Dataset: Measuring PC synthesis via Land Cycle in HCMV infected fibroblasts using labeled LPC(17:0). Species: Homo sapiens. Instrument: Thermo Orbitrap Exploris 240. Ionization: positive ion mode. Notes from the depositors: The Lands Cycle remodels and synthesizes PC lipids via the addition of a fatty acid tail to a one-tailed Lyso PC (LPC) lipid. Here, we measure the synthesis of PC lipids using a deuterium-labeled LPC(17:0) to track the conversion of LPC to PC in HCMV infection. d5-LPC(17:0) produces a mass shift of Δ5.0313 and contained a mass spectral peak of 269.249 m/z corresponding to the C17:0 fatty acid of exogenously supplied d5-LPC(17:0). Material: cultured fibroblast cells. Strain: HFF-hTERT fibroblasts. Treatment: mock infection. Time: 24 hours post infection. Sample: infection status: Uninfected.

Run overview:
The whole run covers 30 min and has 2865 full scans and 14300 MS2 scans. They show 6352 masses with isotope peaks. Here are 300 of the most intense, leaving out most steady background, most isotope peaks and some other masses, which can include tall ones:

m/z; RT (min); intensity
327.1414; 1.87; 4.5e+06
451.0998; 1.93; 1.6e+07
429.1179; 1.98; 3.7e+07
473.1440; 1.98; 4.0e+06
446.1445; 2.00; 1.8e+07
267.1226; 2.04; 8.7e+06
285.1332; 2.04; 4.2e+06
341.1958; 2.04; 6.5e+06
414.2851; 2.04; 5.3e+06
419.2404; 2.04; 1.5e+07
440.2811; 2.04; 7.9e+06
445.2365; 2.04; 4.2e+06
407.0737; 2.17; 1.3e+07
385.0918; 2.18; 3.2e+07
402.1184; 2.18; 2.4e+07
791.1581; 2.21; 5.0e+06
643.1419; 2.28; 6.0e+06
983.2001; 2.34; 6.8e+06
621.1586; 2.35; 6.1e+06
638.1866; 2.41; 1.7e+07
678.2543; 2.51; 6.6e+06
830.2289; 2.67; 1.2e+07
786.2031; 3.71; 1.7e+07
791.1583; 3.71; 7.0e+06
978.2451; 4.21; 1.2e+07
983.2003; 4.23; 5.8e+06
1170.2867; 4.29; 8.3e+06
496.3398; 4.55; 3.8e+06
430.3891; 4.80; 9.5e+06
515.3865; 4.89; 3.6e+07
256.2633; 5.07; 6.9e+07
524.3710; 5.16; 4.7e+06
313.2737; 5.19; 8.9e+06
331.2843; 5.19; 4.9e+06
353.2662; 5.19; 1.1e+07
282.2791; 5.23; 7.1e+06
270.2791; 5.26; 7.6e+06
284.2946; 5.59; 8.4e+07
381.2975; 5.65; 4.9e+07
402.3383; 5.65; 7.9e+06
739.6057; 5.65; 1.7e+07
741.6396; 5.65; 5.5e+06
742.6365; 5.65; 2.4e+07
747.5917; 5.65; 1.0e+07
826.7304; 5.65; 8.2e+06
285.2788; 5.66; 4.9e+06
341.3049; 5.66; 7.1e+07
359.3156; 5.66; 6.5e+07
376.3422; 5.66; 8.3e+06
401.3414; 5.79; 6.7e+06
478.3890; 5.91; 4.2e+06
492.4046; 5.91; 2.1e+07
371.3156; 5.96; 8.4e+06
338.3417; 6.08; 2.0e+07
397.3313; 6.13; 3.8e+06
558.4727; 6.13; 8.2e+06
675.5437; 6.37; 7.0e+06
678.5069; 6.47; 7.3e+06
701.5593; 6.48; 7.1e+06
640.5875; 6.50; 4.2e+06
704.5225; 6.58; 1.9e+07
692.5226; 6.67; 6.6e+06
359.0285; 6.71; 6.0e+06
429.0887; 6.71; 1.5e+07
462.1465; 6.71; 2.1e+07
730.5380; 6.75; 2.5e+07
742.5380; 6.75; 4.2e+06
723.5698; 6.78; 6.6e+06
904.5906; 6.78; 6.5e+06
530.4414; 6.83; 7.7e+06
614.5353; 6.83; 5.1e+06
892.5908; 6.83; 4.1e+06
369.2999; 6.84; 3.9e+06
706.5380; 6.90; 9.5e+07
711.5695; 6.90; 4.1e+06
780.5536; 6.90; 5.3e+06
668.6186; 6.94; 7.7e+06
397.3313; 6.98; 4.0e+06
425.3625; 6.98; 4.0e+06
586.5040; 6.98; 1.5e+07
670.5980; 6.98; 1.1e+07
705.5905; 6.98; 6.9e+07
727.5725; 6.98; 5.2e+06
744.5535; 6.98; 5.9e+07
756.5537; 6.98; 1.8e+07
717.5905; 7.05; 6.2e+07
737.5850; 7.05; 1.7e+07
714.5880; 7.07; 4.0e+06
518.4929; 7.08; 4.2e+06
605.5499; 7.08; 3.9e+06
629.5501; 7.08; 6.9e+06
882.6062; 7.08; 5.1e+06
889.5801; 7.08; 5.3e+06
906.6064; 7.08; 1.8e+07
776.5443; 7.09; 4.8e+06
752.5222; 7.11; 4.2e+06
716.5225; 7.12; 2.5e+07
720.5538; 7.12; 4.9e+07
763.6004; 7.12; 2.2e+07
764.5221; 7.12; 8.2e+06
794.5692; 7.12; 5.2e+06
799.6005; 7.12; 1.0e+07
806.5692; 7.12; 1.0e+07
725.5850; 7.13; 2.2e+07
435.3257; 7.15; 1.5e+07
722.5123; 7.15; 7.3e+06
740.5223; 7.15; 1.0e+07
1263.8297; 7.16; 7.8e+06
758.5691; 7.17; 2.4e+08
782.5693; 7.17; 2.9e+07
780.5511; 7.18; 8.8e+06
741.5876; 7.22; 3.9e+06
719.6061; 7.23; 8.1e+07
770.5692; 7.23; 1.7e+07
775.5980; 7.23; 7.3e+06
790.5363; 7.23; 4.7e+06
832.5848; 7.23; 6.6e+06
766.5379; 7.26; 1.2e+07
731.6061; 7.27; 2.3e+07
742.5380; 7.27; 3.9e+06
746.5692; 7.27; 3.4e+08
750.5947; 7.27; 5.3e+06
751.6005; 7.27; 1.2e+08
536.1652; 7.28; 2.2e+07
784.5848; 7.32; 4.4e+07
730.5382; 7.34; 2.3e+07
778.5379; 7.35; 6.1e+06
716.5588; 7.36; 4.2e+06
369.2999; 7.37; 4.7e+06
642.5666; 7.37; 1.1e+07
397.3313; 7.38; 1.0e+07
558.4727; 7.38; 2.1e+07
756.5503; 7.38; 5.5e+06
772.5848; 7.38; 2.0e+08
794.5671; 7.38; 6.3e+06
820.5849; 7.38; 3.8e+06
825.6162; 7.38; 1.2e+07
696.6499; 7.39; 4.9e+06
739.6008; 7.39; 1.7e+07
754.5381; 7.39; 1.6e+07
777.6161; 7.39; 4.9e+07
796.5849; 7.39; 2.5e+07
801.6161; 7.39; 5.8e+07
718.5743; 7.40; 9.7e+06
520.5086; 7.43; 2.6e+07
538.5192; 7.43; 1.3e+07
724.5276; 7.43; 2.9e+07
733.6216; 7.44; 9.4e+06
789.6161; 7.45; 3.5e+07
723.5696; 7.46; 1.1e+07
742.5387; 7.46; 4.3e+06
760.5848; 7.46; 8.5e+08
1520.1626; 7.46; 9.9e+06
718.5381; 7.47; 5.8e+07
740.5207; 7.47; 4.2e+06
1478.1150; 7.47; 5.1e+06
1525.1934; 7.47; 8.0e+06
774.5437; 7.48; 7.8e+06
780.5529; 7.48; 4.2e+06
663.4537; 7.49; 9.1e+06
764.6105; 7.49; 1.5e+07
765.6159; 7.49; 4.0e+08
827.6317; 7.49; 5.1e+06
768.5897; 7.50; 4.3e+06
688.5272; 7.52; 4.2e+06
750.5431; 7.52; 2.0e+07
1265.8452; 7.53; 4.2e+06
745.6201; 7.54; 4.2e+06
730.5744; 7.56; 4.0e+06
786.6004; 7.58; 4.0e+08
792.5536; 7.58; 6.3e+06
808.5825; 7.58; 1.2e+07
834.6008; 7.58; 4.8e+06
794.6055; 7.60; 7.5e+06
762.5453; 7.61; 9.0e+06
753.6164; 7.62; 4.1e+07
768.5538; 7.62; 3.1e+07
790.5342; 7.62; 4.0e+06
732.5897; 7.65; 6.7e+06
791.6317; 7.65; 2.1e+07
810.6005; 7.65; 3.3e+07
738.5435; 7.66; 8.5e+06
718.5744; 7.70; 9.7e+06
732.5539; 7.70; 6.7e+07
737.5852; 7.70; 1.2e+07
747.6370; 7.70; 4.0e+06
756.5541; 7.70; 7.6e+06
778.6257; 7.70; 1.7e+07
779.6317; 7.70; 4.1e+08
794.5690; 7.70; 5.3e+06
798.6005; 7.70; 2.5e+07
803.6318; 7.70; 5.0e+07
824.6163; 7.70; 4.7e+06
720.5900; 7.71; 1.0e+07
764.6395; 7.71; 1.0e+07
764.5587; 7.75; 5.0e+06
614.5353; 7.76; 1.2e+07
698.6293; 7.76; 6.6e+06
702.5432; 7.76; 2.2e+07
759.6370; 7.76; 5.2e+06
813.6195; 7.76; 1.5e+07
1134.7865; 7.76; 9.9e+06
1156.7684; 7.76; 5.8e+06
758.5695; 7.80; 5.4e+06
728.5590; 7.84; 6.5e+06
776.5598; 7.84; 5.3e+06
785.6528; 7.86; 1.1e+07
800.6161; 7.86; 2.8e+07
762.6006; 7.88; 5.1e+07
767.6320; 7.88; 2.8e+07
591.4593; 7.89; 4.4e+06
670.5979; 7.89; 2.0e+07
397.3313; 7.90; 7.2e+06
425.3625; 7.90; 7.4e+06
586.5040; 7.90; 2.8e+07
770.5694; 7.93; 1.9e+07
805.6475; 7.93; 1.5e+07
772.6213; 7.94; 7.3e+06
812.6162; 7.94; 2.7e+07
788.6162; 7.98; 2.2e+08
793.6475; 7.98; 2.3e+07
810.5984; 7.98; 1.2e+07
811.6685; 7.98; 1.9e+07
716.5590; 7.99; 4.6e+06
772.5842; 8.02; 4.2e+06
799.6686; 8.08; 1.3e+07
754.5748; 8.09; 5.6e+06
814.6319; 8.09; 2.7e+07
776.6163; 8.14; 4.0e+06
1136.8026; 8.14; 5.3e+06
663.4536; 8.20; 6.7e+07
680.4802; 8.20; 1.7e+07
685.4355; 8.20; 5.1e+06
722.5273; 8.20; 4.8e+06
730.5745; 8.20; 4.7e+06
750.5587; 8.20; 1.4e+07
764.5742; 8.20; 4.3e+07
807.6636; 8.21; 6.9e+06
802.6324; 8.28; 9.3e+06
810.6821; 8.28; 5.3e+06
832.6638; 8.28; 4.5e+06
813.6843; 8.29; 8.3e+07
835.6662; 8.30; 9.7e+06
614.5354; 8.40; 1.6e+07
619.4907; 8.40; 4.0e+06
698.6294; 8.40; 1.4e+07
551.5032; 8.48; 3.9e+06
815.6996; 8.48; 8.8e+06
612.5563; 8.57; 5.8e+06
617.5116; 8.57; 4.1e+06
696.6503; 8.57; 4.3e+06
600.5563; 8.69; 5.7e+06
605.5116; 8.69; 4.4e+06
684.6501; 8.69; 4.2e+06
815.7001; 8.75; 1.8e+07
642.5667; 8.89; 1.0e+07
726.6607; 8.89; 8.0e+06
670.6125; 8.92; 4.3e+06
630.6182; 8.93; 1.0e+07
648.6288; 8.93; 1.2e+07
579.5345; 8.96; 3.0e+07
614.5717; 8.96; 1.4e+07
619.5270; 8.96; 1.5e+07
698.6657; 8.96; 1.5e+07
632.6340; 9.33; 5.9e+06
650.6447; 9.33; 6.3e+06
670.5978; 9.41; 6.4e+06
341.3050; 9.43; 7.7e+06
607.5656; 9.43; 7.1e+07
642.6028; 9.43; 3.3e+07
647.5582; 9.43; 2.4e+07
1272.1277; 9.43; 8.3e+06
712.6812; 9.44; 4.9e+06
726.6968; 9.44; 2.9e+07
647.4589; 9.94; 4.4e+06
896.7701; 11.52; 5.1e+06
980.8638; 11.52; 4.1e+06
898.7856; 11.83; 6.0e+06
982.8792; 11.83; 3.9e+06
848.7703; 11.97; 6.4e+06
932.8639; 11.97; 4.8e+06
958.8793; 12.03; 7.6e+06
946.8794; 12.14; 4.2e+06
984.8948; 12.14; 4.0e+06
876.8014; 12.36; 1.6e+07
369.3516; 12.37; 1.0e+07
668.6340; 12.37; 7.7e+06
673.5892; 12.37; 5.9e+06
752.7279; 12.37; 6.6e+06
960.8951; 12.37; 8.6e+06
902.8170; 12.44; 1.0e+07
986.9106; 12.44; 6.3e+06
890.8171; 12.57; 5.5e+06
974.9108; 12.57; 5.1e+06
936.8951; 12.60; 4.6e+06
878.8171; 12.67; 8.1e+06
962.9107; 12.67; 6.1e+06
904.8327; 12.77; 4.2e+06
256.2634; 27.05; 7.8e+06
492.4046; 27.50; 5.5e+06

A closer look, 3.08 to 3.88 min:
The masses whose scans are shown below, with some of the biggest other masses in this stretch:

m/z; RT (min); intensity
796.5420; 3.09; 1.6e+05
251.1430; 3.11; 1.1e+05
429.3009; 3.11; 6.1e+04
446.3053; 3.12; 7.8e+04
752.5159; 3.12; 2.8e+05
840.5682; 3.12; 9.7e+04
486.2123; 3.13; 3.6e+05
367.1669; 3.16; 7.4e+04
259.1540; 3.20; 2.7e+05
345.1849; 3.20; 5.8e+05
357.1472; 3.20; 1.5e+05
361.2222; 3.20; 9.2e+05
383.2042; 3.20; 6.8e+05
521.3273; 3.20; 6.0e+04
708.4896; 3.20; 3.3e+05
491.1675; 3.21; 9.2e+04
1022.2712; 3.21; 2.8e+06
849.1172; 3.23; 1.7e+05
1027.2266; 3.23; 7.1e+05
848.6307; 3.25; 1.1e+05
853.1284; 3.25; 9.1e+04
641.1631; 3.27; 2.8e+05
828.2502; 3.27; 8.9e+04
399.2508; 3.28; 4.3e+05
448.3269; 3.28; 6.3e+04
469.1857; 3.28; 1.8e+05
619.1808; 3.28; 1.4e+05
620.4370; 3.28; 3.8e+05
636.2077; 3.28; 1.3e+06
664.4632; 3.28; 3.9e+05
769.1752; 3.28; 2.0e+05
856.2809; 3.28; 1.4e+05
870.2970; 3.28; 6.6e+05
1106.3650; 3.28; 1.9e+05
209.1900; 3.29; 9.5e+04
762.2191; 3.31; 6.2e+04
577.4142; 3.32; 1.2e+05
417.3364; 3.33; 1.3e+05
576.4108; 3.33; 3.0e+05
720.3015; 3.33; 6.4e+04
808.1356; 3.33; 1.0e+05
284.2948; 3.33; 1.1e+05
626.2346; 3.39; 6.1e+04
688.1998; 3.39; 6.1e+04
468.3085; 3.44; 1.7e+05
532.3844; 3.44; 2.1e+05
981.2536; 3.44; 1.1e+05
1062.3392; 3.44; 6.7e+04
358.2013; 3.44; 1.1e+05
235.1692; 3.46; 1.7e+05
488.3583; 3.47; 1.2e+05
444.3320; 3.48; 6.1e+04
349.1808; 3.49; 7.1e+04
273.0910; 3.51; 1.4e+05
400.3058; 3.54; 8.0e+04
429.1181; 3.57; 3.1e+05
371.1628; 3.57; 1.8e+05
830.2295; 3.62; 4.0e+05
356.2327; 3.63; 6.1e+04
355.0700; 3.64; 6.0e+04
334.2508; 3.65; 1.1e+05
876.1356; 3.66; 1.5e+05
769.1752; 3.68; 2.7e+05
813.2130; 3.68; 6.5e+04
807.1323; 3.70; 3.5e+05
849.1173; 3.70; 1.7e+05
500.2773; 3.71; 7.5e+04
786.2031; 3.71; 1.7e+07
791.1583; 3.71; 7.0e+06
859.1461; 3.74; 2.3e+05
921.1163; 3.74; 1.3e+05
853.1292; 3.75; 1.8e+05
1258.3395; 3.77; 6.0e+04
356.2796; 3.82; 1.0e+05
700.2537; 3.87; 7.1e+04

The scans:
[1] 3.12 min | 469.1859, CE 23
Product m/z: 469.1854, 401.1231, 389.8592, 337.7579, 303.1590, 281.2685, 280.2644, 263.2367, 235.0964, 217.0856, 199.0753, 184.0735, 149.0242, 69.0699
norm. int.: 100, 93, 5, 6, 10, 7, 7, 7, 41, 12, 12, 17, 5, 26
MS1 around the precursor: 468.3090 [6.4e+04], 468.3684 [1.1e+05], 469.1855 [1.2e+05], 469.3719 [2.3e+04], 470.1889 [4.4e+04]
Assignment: Ion formula probably C26H29O8+. Estimated probability 0.83.
Candidates for C26H28O8 [M+H]+, with the chance of each:
CC1(C)COC(=O)c2ccc(cc2)C(=O)OCC(C)(C)COC(=O)c2ccc(cc2)C(=O)OC1 (0.10)
other (0.90)
Assigned peaks:
69.0699 C5H9+
149.0242 C8H5O3+
199.0753 C13H11O2+
217.0856 C13H13O3+
235.0964 C13H15O4+
303.1590 C18H23O4+
401.1231 C21H21O8+ (loss of C5H8)
469.1854 precursor

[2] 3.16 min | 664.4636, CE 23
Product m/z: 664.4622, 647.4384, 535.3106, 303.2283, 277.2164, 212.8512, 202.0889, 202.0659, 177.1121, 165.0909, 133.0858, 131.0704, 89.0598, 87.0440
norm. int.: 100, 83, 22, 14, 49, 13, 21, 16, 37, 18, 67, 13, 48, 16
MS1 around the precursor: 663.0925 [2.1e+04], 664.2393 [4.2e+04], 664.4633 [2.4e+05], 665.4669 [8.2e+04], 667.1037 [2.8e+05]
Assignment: Composition C34H66NO11+; not identified further. Estimated probability 0.99.
Assigned peaks:
87.0440 C4H7O2+
89.0598 C4H9O2+
131.0704 C6H11O3+
133.0858 C6H13O3+
165.0909 C10H13O2+
177.1121 C8H17O4+
202.0659 C15H8N+
277.2164 C18H29O2+
535.3106 C26H47O11+
664.4622 precursor

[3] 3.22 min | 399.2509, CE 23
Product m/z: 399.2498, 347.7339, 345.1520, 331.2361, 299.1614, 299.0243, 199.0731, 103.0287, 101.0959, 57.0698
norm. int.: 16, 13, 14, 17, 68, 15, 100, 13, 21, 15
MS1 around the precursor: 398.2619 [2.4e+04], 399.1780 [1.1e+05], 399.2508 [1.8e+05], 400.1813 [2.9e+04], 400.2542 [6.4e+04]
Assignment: [M+H]+ of C18H39O7P, probably Tri(butoxyethyl)phosphate, CCCCOCCOP(=O)(OCCOCCCC)OCCOCCCC. Estimated probability 0.90. Class: Organic phosphoric acids and derivatives.
Candidates for C18H39O7P [M+H]+, with the chance of each:
Tri(butoxyethyl)phosphate, CCCCOCCOP(=O)(OCCOCCCC)OCCOCCCC (0.90)
other (0.10)
Assigned peaks:
57.0698 C4H9+ from *CCCC
101.0959 C6H13O+ from *CCOCCCC
199.0731 C6H16O5P+
299.1614 C12H28O6P+ from *OP(=O)(OCCOCCCC)OCCOCCCC
399.2498 precursor

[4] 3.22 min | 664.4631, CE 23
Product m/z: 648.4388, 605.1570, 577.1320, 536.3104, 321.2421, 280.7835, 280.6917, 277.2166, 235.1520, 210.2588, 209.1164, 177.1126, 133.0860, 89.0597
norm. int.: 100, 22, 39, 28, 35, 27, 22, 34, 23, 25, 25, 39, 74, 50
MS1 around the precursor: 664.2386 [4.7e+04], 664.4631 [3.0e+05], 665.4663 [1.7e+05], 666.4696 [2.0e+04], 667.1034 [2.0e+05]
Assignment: Ion formula probably C34H66NO11+.

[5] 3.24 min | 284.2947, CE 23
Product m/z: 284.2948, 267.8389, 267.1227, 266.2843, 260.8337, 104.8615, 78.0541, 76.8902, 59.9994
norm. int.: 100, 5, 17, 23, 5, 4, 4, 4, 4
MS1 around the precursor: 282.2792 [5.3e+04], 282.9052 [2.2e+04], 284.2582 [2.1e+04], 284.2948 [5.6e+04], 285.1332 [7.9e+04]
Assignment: C18H38NO+; most likely C18H37NO as [M+H]+. No structure assigned.

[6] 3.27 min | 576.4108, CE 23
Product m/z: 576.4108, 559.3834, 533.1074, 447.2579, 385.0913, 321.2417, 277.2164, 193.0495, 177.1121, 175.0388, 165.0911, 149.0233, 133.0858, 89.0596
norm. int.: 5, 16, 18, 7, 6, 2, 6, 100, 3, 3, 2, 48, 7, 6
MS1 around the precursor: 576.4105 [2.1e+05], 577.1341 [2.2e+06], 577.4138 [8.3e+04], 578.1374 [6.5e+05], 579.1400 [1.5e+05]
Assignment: C30H58NO9+; most likely C30H54O9 as [M+NH4]+. No structure assigned. Estimated probability 0.98.
Candidates for C30H54O9 [M+NH4]+, with the chance of each:
Anapoe-X-114, CC(C)(C)CC(C)(C)c1ccc(OCCOCCOCCOCCOCCOCCOCCOCCO)cc1 (0.48)
CCCCCCCCc1ccc(OCCOCCOCCOCCOCCOCCOCCOCCO)cc1 (0.04)
other (0.48)
Assigned peaks:
89.0596 C4H9O2+
133.0858 C6H13O3+
149.0233 C8H5O3+
193.0495 C10H9O4+
277.2164 C18H29O2+
447.2579 C22H39O9+
559.3834 C30H55O9+ (loss of NH3)
576.4108 precursor

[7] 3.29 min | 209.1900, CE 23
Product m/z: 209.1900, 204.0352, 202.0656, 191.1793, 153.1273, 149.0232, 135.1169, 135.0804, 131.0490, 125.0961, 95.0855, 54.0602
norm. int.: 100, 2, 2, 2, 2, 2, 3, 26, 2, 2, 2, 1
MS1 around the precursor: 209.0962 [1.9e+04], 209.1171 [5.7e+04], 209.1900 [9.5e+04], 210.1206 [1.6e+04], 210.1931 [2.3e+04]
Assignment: Ion formula probably C14H25O+. A better scan would help confirm this.

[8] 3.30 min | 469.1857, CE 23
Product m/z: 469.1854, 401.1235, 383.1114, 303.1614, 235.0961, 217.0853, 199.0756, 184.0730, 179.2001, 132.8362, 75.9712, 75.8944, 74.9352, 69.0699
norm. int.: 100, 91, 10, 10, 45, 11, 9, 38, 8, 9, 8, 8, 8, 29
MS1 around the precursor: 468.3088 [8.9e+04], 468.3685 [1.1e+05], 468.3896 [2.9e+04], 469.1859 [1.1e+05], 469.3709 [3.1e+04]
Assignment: Mass differences fit C5H8 to 401.1235. Ranked ion formulas (unconfirmed): C26H29O8+, score 0.86. Top candidate: [M+H]+ of C26H28O8. If C26H29O8+: assigned product ions: 401.1235 C21H21O8+, 383.1114 C21H19O7+, 235.0961 C13H15O4+, 217.0853 C13H13O3+, 199.0756 C13H11O2+, 69.0699 C5H9+.

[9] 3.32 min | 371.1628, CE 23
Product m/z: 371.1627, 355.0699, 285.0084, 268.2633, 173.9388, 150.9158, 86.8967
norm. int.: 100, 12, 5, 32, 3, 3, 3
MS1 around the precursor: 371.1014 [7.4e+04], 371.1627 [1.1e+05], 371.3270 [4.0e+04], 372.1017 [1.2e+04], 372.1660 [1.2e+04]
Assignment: Reads as siloxane background ion. Estimated probability 0.95. The spectrum may be mixed.

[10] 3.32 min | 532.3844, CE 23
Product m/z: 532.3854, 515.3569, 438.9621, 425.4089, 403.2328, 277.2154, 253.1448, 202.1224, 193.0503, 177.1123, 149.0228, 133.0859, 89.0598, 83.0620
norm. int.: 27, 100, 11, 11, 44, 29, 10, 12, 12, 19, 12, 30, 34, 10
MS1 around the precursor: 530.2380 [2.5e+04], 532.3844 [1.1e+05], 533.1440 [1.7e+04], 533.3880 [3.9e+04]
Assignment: [M+NH4]+ of C28H50O8, probably CC(C)(C)CC(C)(C)c1ccc(OCCOCCOCCOCCOCCOCCOCCO)cc1. Estimated probability 0.74. Class: Benzene and substituted derivatives.
Candidates for C28H50O8 [M+NH4]+, with the chance of each:
CC(C)(C)CC(C)(C)c1ccc(OCCOCCOCCOCCOCCOCCOCCO)cc1 (0.74)
other (0.26)
Assigned peaks:
149.0228 C8H5O3+
193.0503 C10H9O4+
202.1224 C13H16NO+
277.2154 C18H29O2+ from *CCOCCOc1ccc(C(C)(C)CC(C)(C)C)cc1
403.2328 C20H35O8+ from *c1ccc(OCCOCCOCCOCCOCCOCCOCCO)cc1
515.3569 C28H51O8+ (loss of NH3)
532.3854 precursor

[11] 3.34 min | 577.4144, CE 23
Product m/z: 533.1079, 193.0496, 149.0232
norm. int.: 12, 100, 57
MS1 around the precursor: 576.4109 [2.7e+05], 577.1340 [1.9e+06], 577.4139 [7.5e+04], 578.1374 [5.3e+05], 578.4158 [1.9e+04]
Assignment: [M+NH4]+ of C30H54O9; best candidate, uncertain: Anapoe-X-114, CC(C)(C)CC(C)(C)c1ccc(OCCOCCOCCOCCOCCOCCOCCOCCO)cc1. The selected precursor is its M+1 isotope peak. Estimated probability 0.69. The spectrum may be mixed.

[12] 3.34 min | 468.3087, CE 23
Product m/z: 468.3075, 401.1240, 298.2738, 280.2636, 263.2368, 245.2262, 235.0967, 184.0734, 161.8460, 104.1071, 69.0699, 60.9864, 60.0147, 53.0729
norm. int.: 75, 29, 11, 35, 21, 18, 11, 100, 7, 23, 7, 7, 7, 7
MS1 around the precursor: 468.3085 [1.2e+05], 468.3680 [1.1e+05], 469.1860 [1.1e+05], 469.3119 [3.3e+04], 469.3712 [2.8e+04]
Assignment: Composition C22H47NO7P+; not identified further. Estimated probability 1.00.
Assigned peaks:
69.0699 C5H9+
104.1071 C5H14NO+
184.0734 C5H15NO4P+
235.0967 C13H15O4+
245.2262 C18H29+
280.2636 C18H34NO+
298.2738 C18H36NO2+
468.3075 precursor

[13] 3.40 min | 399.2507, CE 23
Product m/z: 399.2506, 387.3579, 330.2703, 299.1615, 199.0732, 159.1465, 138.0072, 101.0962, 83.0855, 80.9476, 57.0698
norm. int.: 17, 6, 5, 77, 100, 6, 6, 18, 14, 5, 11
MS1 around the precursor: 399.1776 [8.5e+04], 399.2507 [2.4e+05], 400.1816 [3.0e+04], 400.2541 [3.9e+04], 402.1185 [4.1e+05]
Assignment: [M+H]+, C18H39O7P, O=P(OCCOCCCC)(OCCOCCCC)OCCOCCCC, Tri(butoxyethyl)phosphate [level 2].
Assigned peaks:
57.0698 C4H9+ from *CCCC
83.0855 C6H11+
101.0962 C6H13O+ from *CCOCCCC
199.0732 C6H16O5P+
299.1615 C12H28O6P+ from *OP(=O)(OCCOCCCC)OCCOCCCC
399.2506 precursor

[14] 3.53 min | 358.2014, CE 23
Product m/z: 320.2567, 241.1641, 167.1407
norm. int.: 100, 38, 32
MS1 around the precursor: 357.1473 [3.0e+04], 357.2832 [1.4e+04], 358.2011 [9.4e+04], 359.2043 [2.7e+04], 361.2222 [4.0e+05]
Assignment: Ion formula probably C21H28NO4+.

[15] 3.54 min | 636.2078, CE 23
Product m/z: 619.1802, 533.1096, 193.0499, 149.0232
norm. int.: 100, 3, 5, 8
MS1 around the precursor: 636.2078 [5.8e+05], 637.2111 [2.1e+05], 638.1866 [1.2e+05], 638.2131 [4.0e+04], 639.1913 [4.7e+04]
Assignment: Ion formula probably C33H34NO12+. Estimated probability 0.66.
Assigned peaks:
149.0232 C8H5O3+
193.0499 C10H9O4+
619.1802 C33H31O12+ (loss of NH3)

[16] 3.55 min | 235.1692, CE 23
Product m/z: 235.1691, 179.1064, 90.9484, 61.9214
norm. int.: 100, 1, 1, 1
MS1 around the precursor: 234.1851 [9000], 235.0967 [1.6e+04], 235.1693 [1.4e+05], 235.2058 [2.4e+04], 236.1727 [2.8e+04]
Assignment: Ion formula probably C15H23O2+.

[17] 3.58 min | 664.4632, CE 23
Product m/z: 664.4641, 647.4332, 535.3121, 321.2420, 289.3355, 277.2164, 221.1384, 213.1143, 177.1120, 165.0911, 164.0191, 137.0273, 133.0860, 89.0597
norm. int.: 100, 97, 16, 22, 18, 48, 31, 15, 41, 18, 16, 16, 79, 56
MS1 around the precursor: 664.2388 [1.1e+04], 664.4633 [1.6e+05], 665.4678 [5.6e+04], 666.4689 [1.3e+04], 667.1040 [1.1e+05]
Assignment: Composition C34H66NO11+; not identified further. Estimated probability 0.99.
Assigned peaks:
89.0597 C4H9O2+
133.0860 C6H13O3+
164.0191 C4H6NO6+
165.0911 C10H13O2+
177.1120 C8H17O4+
213.1143 C14H15NO+•
221.1384 C10H21O5+
277.2164 C18H29O2+
321.2420 C20H33O3+
535.3121 C26H47O11+
664.4641 precursor

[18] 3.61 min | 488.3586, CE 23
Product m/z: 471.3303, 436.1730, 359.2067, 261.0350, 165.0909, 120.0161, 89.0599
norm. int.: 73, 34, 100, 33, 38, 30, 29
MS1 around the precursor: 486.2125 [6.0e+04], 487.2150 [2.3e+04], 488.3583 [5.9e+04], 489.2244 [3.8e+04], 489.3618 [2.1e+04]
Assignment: Ion formula probably C26H50NO7+. A better scan would help confirm this. Estimated probability 0.70.
Assigned peaks:
165.0909 C10H13O2+
359.2067 C18H31O7+
471.3303 C26H47O7+ (loss of NH3)

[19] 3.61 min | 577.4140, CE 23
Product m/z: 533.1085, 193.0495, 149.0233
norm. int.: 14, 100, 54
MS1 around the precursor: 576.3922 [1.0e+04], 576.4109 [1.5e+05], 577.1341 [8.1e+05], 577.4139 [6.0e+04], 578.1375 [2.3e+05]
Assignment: [M+NH4]+ of C30H54O9; best candidate, uncertain: Anapoe-X-114, CC(C)(C)CC(C)(C)c1ccc(OCCOCCOCCOCCOCCOCCOCCOCCO)cc1. The selected precursor is its M+1 isotope peak. Estimated probability 0.69. The spectrum may be mixed.

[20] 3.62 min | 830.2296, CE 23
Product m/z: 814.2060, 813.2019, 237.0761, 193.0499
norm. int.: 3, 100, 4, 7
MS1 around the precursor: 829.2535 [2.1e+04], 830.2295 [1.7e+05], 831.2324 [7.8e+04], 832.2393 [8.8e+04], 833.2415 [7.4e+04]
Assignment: [M+NH4]+ of C42H36O17; best candidate, uncertain: O=C1OCCOCCOC(=O)c2ccc(cc2)C(=O)OCCOC(=O)c2ccc(cc2)C(=O)OCCOC(=O)c2ccc(cc2)C(=O)OCCOC(=O)c2ccc1cc2. Estimated probability 0.54.
Candidates for C42H36O17 [M+NH4]+, with the chance of each:
O=C1OCCOCCOC(=O)c2ccc(cc2)C(=O)OCCOC(=O)c2ccc(cc2)C(=O)OCCOC(=O)c2ccc(cc2)C(=O)OCCOC(=O)c2ccc1cc2 (0.54)
other (0.46)
Assigned peaks:
193.0499 C10H9O4+
237.0761 C12H13O5+
813.2019 C42H37O17+ (loss of NH3)

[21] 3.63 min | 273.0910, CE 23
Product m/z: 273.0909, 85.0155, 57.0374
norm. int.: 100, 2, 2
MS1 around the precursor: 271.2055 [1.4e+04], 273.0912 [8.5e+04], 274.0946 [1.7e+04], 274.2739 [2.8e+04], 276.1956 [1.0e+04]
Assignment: Ion formula probably C19H13O2+. A better scan would help confirm this.

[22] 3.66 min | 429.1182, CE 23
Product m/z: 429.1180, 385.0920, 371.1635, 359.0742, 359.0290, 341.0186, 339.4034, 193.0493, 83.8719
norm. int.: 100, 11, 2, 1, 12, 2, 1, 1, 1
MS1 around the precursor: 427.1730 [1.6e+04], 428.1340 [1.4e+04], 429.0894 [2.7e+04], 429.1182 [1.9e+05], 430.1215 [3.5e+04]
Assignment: Reads as siloxane background ion. Estimated probability 0.95.

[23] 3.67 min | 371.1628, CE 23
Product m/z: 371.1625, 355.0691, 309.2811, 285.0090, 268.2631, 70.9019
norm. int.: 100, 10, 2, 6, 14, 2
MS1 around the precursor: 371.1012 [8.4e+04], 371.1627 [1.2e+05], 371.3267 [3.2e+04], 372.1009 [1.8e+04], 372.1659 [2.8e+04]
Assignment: Reads as siloxane background ion. Estimated probability 0.95. The spectrum may be mixed.

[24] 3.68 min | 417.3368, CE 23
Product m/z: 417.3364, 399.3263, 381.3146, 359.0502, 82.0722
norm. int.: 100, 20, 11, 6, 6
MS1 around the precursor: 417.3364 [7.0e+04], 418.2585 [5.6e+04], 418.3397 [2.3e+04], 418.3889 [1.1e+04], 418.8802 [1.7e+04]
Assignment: Composition C27H45O3+; not identified further. Estimated probability 0.94. Class: Steroids and steroid derivatives.
Candidates, with the chance of each:
3beta,7beta-Dihydroxy-5beta-cholestan-26-oic acid, CC(CCCC(C)C1CCC2C3C(O)CC4CC(O)CCC4(C)C3CCC12C)C(=O)O as [M+H-H2O]+ (0.22)
CC(C)C(O)CCC(C)C1CC(=O)C2=C3CCC4CC(O)CCC4(C)C3CCC21C as [M+H]+ (0.10)
DHCEO, CC(C)CCCC(C)C1CCC2C3=CC(=O)C4(O)CC(O)CCC4(C)C3CCC21C as [M+H]+ (0.06)
2,22,25-trideoxyecdysone, CC(C)CCCC(C)C1CCC2(O)C3=CC(=O)C4CC(O)CCC4(C)C3CCC12C as [M+H]+ (0.05)
CC(C)CCCC(C)C1CCC2C3C(=O)CC4CC(O)CCC4(C)C3C(=O)CC12C as [M+H]+ (0.03)
other (0.54)
Assigned peaks:
381.3146 C27H41O+ (loss of 2 H2O)
399.3263 C27H43O2+ (loss of H2O)
417.3364 precursor

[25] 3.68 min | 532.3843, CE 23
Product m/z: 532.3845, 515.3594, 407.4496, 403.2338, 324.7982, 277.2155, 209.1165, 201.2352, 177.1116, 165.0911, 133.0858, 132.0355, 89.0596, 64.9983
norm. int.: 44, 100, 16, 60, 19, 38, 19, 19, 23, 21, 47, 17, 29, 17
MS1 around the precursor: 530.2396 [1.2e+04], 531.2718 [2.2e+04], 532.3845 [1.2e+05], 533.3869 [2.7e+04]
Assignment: Composition C28H54NO8+; not identified further.

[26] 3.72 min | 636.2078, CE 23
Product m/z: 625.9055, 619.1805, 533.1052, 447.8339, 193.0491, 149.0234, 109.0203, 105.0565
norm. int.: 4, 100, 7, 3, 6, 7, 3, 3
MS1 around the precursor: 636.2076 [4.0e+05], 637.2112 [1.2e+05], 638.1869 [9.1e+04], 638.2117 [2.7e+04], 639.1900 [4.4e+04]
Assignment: Ion formula probably C33H34NO12+. Estimated probability 0.66.
Assigned peaks:
149.0234 C8H5O3+
193.0491 C10H9O4+
619.1805 C33H31O12+ (loss of NH3)

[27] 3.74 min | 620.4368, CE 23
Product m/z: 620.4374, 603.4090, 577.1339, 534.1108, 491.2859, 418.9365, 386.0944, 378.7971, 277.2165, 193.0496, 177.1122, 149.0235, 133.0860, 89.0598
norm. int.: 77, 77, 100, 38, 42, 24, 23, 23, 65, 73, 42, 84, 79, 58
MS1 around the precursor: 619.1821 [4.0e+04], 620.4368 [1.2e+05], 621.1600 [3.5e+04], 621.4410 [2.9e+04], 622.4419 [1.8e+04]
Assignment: C32H62NO10+; most likely C32H58O10 as [M+NH4]+. No structure assigned. Estimated probability 0.96. Class: Benzene and substituted derivatives.
Candidates for C32H58O10 [M+NH4]+, with the chance of each:
Igepal CA, CC(C)(C)CC(C)(C)c1ccc(OCCOCCOCCOCCOCCOCCOCCOCCOCCO)cc1 (0.49)
CCCCCCCCc1ccc(OCCOCCOCCOCCOCCOCCOCCOCCOCCO)cc1 (0.13)
other (0.38)
Assigned peaks:
89.0598 C4H9O2+
133.0860 C6H13O3+
149.0235 C8H5O3+
177.1122 C8H17O4+
193.0496 C10H9O4+
277.2165 C18H29O2+
491.2859 C24H43O10+
603.4090 C32H59O10+ (loss of NH3)
620.4374 precursor

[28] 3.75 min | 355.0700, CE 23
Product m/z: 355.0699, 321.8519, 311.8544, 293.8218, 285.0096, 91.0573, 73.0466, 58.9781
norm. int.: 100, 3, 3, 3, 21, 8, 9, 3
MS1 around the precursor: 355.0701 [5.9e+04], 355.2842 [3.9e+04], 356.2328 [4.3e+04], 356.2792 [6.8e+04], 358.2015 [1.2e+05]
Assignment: Reads as siloxane background ion. Estimated probability 0.95.

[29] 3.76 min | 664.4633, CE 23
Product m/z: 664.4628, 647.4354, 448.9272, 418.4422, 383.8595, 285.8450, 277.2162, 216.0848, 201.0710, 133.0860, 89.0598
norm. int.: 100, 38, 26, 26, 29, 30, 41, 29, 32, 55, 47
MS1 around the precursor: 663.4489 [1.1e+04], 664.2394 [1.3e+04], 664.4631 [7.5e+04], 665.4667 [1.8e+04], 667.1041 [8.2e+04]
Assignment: [M+NH4]+ of C34H62O11; best candidate, uncertain: Oxtoxynol-10, CC(C)(C)CC(C)(C)c1ccc(OCCOCCOCCOCCOCCOCCOCCOCCOCCOCCO)cc1. Estimated probability 0.56. Class: Benzene and substituted derivatives. A better scan would help confirm this.
Candidates for C34H62O11 [M+NH4]+, with the chance of each:
Oxtoxynol-10, CC(C)(C)CC(C)(C)c1ccc(OCCOCCOCCOCCOCCOCCOCCOCCOCCOCCO)cc1 (0.56)
CCCCCCCCc1ccc(OCCOCCOCCOCCOCCOCCOCCOCCOCCOCCO)cc1 (0.06)
CCCCCC(C)(C)c1ccc(OCCOCCOCCOCCOCCOCCOCCOCCOCCOCCO)cc1 (0.04)
CC(C)(C)c1ccc(OCCOCCOCCOCCOCCOCCOCCOCCOCCOCCO)c(C(C)(C)C)c1 (0.03)
other (0.31)
Assigned peaks:
89.0598 C4H9O2+
133.0860 C6H13O3+
277.2162 C18H29O2+
647.4354 C34H63O11+ (loss of NH3)
664.4628 precursor

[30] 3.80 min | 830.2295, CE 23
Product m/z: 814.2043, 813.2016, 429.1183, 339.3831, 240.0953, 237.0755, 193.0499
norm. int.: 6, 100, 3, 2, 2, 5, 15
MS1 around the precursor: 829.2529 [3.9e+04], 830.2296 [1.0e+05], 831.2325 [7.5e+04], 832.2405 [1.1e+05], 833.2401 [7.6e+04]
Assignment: [M+NH4]+ of C42H36O17; best candidate, uncertain: O=C1OCCOCCOC(=O)c2ccc(cc2)C(=O)OCCOC(=O)c2ccc(cc2)C(=O)OCCOC(=O)c2ccc(cc2)C(=O)OCCOC(=O)c2ccc1cc2. Estimated probability 0.54.
Candidates for C42H36O17 [M+NH4]+, with the chance of each:
O=C1OCCOCCOC(=O)c2ccc(cc2)C(=O)OCCOC(=O)c2ccc(cc2)C(=O)OCCOC(=O)c2ccc(cc2)C(=O)OCCOC(=O)c2ccc1cc2 (0.54)
other (0.46)
Assigned peaks:
193.0499 C10H9O4+
237.0755 C12H13O5+
813.2016 C42H37O17+ (loss of NH3)

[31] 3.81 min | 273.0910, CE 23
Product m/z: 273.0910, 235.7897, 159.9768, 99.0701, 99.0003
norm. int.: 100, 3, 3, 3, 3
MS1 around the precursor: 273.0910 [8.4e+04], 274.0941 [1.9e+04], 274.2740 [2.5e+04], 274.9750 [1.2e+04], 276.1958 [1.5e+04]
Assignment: Ion formula probably C19H13O2+. A better scan would help confirm this.

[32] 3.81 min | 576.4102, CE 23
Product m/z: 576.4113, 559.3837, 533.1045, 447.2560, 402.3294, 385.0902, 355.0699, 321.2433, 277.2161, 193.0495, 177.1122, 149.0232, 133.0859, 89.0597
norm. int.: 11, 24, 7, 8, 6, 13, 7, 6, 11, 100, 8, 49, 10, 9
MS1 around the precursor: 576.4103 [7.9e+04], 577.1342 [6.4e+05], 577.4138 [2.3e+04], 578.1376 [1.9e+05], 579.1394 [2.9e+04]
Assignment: C30H58NO9+; most likely C30H54O9 as [M+NH4]+. No structure assigned. Estimated probability 0.98. Class: Benzene and substituted derivatives.
Candidates for C30H54O9 [M+NH4]+, with the chance of each:
Anapoe-X-114, CC(C)(C)CC(C)(C)c1ccc(OCCOCCOCCOCCOCCOCCOCCOCCO)cc1 (0.48)
CCCCCCCCc1ccc(OCCOCCOCCOCCOCCOCCOCCOCCO)cc1 (0.04)
other (0.48)
Assigned peaks:
89.0597 C4H9O2+
133.0859 C6H13O3+
149.0232 C8H5O3+
177.1122 C8H17O4+
193.0495 C10H9O4+
277.2161 C18H29O2+
559.3837 C30H55O9+ (loss of NH3)
576.4113 precursor

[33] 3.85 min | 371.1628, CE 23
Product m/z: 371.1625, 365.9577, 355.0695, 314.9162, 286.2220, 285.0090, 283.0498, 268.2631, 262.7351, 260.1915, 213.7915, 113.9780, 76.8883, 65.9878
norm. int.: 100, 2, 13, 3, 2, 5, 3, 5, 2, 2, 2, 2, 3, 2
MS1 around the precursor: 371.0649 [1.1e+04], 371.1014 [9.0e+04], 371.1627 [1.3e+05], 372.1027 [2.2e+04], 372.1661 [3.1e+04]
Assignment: Reads as siloxane background ion. A better scan would help confirm this. Estimated probability 0.93.

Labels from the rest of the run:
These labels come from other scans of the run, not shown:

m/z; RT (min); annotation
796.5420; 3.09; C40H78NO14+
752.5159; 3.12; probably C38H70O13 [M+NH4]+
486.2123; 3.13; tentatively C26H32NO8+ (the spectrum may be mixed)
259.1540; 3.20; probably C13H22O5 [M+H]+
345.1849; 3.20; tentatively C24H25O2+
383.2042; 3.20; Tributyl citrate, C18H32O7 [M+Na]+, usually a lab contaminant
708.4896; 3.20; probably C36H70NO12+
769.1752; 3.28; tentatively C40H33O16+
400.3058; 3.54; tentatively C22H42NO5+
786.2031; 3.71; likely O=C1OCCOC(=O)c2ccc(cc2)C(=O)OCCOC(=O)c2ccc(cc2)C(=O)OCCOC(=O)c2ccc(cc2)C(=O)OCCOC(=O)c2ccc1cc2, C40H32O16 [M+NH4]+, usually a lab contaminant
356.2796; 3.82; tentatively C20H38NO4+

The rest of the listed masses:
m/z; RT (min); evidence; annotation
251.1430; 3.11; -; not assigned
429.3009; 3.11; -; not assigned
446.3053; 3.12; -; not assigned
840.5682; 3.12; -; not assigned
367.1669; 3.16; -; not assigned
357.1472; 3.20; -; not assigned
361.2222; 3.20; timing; probably [M+H]+ of the molecule that gives 383.2042 (Tributyl citrate), usually a lab contaminant
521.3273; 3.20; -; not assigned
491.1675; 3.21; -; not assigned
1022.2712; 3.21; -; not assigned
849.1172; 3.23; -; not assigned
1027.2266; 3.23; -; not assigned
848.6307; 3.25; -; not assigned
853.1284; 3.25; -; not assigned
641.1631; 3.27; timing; probably [M+Na]+ of the molecule that gives 636.2077 (tentatively C33H30O12)
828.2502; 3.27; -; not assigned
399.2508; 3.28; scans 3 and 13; likely Tri(butoxyethyl)phosphate, C18H39O7P [M+H]+, usually a lab contaminant
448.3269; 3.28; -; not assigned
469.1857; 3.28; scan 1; tentatively C26H29O8+
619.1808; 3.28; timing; probably [M+H]+ of the molecule that gives 636.2077 (tentatively C33H30O12)
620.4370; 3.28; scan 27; probably C32H58O10 [M+NH4]+
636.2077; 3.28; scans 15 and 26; tentatively C33H34NO12+, which with 619.1808 and 641.1631 fits [M+NH4]+ of C33H30O12
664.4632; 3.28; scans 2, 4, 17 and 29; tentatively Oxtoxynol-10, C34H62O11 [M+NH4]+, usually a lab contaminant
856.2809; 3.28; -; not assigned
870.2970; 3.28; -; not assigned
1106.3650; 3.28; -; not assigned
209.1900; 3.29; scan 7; tentatively C14H25O+
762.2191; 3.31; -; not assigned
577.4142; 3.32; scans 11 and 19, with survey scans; probably an isotope peak of 576.4108
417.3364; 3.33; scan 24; C27H45O3+
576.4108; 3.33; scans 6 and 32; probably C30H54O9 [M+NH4]+
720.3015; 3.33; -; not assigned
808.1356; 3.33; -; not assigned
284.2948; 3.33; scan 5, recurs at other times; probably C18H37NO [M+H]+ (perhaps background, or a peak's tail)
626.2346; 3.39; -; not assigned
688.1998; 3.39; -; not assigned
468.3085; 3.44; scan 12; C22H47NO7P+
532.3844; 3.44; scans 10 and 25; likely CC(C)(C)CC(C)(C)c1ccc(OCCOCCOCCOCCOCCOCCOCCO)cc1, C28H50O8 [M+NH4]+, usually a lab contaminant
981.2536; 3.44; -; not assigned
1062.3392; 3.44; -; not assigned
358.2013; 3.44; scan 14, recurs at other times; tentatively C21H28NO4+ (perhaps background, or a peak's tail)
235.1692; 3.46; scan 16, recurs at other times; tentatively C15H23O2+ (perhaps background, or a peak's tail)
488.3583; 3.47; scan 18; tentatively C26H50NO7+
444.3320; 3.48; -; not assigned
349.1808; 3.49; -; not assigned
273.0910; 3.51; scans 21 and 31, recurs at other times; tentatively C19H13O2+ (perhaps background, or a peak's tail)
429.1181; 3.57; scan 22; probably a siloxane background ion
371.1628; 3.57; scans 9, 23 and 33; probably a siloxane background ion
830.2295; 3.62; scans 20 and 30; tentatively O=C1OCCOCCOC(=O)c2ccc(cc2)C(=O)OCCOC(=O)c2ccc(cc2)C(=O)OCCOC(=O)c2ccc(cc2)C(=O)OCCOC(=O)c2ccc1cc2, C42H36O17 [M+NH4]+, usually a lab contaminant
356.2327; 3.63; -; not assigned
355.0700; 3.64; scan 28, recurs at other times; probably a siloxane background ion (perhaps background, or a peak's tail)
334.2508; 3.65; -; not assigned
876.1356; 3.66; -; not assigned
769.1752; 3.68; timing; probably [M+H]+ of the molecule that gives 786.2031 (C40H32O16), usually a lab contaminant
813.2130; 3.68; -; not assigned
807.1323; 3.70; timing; probably [M+K]+ of the molecule that gives 786.2031 (C40H32O16), usually a lab contaminant
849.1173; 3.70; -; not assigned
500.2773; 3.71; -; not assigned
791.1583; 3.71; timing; probably [M+Na]+ of the molecule that gives 786.2031 (C40H32O16), usually a lab contaminant
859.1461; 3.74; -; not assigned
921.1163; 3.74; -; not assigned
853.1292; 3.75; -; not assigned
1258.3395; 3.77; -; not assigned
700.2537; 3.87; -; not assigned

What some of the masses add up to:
- At 3.20 min, 2 masses probably come from one molecule, Tributyl citrate (C18H32O7), usually a lab contaminant: 383.2042 [M+Na]+ and 361.2222 [M+H]+.
- At 3.28 min, 3 masses probably come from one molecule, C33H30O12: 636.2077 [M+NH4]+, 619.1808 [M+H]+ and 641.1631 [M+Na]+.
- At 3.71 min, 4 masses probably come from one molecule, likely O=C1OCCOC(=O)c2ccc(cc2)C(=O)OCCOC(=O)c2ccc(cc2)C(=O)OCCOC(=O)c2ccc(cc2)C(=O)OCCOC(=O)c2ccc1cc2 (C40H32O16), usually a lab contaminant: 786.2031 [M+NH4]+, 769.1752 [M+H]+, 791.1583 [M+Na]+ and 807.1323 [M+K]+.